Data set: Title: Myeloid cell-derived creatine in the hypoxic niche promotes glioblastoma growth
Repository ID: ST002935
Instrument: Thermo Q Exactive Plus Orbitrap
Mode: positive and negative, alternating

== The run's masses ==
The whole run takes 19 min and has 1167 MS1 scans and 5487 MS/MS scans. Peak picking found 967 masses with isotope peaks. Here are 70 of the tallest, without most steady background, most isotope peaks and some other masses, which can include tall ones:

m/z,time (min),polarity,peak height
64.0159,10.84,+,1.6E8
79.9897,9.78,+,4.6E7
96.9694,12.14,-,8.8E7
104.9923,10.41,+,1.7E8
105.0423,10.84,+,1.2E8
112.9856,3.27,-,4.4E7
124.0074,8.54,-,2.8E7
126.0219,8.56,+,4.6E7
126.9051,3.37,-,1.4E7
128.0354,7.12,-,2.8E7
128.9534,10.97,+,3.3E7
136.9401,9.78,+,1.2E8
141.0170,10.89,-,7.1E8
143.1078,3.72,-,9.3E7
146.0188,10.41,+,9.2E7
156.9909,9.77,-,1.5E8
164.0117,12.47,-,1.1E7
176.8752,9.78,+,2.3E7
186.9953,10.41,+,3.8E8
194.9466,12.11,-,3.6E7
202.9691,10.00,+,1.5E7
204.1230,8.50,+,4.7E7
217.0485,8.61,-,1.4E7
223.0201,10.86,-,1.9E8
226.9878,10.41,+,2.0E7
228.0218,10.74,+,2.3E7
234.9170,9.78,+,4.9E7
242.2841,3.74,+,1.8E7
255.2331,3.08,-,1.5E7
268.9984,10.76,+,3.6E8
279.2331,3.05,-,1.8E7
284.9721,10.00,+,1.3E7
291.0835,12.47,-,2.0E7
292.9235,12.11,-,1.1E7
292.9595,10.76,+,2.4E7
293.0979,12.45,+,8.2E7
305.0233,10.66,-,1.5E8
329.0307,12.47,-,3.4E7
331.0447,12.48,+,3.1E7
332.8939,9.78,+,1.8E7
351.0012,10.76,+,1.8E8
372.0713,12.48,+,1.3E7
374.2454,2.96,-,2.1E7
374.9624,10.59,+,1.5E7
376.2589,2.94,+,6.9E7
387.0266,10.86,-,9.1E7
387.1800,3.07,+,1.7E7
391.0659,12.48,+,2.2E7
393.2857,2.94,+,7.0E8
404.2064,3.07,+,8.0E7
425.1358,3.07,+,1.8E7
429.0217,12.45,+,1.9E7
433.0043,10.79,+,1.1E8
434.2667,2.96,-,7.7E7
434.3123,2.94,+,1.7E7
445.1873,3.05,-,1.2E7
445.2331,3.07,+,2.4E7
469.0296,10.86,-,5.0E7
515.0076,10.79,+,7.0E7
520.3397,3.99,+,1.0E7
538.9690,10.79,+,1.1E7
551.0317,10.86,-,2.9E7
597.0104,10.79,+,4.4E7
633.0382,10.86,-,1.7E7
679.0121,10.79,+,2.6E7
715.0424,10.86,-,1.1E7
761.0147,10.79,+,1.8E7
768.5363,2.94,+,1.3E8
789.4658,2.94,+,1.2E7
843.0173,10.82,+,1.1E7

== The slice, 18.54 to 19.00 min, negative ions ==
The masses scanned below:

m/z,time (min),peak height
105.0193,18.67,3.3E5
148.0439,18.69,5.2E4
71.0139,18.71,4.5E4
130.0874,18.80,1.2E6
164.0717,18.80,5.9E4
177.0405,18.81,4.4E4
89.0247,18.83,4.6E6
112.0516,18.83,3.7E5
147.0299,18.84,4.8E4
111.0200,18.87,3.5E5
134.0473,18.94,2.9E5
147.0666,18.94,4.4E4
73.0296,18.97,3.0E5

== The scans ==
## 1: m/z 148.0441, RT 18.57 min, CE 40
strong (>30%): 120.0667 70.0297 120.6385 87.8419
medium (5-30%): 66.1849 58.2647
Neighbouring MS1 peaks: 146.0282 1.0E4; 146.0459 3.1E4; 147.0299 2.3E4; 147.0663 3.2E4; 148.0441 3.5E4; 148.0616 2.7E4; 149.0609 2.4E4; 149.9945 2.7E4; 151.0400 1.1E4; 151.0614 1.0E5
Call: Composition C5H10NO2S-; not identified further. This scan alone may not settle the call. Some main peaks are unassigned, so the spectrum may be mixed.

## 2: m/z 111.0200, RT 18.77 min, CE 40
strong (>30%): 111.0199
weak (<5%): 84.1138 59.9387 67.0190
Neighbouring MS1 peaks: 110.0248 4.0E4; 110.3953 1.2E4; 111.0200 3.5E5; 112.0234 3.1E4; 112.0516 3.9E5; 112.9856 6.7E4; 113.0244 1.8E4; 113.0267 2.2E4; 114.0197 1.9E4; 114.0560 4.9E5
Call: C4H3N2O2-; most likely C4H4N2O2 as [M-H]-. No structure assigned.

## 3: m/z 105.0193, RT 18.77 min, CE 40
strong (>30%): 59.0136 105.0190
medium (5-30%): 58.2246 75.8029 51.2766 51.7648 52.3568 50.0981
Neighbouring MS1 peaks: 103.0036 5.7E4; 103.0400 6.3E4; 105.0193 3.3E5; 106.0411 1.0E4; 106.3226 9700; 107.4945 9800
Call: Composition C3H5O4-; not identified further. This scan alone may not settle the call.
Peak formulas, by exact mass:
- 59.0136 = C2H3O2-
- 105.0190 = C3H5O4- precursor

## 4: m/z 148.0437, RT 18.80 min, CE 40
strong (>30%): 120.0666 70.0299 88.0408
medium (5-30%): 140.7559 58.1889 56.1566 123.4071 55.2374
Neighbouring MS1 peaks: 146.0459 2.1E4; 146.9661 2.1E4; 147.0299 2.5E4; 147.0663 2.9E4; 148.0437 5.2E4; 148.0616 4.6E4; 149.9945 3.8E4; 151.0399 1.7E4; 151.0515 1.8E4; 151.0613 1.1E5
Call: Composition C5H10NO2S-; not identified further. Some main peaks are unassigned, so the spectrum may be mixed.

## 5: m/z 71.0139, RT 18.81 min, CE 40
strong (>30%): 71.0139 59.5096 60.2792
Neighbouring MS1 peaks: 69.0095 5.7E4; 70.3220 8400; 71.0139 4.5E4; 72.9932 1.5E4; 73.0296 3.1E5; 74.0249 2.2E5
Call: Composition C3H3O2-; not identified further. Another ion of the same compound would help confirm this.

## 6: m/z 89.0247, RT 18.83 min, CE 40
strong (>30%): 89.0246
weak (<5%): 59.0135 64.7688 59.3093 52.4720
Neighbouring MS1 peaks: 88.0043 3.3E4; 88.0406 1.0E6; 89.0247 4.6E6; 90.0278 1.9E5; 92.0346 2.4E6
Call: Composition C3H5O3-; not identified further. This scan alone may not settle the call.

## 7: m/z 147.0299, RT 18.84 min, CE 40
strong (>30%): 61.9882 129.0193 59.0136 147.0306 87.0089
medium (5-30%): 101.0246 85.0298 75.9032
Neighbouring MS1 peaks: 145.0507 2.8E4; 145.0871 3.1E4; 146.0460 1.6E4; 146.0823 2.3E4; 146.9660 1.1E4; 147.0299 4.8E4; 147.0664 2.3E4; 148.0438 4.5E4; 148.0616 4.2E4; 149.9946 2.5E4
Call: Composition C5H7O5-; not identified further.
Peak formulas, by exact mass:
- 59.0136 = C2H3O2-
- 85.0298 = C4H5O2-
- 87.0089 = C3H3O3-
- 101.0246 = C4H5O3-
- 129.0193 = C5H5O4-
- 147.0306 = C5H7O5- precursor

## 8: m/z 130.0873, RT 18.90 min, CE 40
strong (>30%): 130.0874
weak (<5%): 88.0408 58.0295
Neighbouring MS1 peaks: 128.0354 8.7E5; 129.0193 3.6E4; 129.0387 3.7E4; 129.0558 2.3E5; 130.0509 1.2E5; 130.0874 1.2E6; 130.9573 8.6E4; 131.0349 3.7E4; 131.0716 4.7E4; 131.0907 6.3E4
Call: Composition C6H12NO2-; not identified further. This scan alone may not settle the call.
Peak formulas, by exact mass:
- 58.0295 = C2H4NO-
- 88.0408 = C3H6NO2-
- 130.0874 = C6H12NO2- precursor

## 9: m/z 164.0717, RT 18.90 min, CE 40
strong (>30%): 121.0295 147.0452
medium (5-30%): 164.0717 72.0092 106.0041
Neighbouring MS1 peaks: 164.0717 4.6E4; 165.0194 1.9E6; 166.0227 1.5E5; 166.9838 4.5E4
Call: [M-H]- of C9H11NO2; best candidate, uncertain: Phenylalanine, NC(Cc1ccccc1)C(=O)O.
Peak formulas, by exact mass:
- 72.0092 = C2H2NO2-
- 121.0295 = C7H5O2-
- 147.0452 = C9H7O2-
- 164.0717 = C9H10NO2- precursor
Chance of each structure for C9H11NO2 [M-H]-:
- Phenylalanine, NC(Cc1ccccc1)C(=O)O (0.54)
- other (0.46)

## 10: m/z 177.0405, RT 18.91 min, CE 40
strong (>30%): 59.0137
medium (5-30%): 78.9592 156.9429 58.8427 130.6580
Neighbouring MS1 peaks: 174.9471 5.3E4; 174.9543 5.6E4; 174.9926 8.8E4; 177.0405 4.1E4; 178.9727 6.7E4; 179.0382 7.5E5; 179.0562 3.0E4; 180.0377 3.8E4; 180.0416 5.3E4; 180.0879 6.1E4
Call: Tentative composition C6H9O6-.
Peak formulas, by exact mass:
- 59.0137 = C2H3O2-

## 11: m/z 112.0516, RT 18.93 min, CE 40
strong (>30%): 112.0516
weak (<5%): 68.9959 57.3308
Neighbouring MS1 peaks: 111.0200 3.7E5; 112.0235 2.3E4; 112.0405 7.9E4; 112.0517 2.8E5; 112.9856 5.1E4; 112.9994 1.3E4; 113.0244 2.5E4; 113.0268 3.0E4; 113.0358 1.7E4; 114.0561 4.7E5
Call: Tentative composition C4H6N3O-. This scan alone may not settle the call.

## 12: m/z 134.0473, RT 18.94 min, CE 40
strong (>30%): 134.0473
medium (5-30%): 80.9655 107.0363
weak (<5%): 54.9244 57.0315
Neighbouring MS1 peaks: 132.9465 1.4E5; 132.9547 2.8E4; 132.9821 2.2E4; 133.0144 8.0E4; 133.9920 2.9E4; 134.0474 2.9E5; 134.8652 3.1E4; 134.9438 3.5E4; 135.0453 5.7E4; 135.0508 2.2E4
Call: Tentative composition C5H4N5-.

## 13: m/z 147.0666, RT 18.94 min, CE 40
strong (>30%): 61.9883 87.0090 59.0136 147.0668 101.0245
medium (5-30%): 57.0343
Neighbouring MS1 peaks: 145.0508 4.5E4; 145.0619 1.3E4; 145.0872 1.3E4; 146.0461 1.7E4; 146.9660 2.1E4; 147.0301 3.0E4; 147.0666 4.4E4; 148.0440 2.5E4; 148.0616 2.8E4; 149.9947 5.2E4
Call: Tentative composition C6H11O4-. The spectrum may be mixed.
Peak formulas, by exact mass:
- 57.0343 = C3H5O-
- 59.0136 = C2H3O2-
- 87.0090 = C3H3O3-
- 101.0245 = C4H5O3-
- 147.0668 = C6H11O4- precursor

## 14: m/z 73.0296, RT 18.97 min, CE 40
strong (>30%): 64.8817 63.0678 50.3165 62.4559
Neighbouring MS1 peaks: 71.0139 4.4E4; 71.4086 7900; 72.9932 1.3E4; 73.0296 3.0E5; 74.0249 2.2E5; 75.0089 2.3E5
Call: Tentative composition C3H5O2-. Possibly formed in the source. Some main peaks are unassigned, so the spectrum may be mixed.

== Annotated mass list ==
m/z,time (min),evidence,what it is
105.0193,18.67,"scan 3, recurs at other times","probably C3H5O4- (perhaps background, or a peak's tail)"
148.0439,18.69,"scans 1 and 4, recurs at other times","probably C5H10NO2S- (the spectrum may be mixed) (perhaps background, or a peak's tail)"
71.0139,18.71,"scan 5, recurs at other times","probably C3H3O2- (perhaps background, or a peak's tail)"
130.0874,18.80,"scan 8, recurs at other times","probably C6H12NO2- (perhaps background, or a peak's tail)"
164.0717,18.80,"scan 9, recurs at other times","tentatively Phenylalanine, C9H11NO2 [M-H]- (perhaps background, or a peak's tail)"
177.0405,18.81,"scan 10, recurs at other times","tentatively C6H9O6- (perhaps background, or a peak's tail)"
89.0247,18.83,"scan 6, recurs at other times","probably C3H5O3- (perhaps background, or a peak's tail)"
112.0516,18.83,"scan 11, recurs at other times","tentatively C4H6N3O- (perhaps background, or a peak's tail)"
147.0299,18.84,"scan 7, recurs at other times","C5H7O5- (perhaps background, or a peak's tail)"
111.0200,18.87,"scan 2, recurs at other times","probably C4H4N2O2 [M-H]- (perhaps background, or a peak's tail)"
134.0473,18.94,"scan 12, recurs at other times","tentatively C5H4N5- (perhaps background, or a peak's tail)"
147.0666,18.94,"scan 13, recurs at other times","tentatively C6H11O4- (the spectrum may be mixed) (perhaps background, or a peak's tail)"
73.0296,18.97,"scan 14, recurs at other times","tentatively C3H5O2- (the spectrum may be mixed) (perhaps background, or a peak's tail)"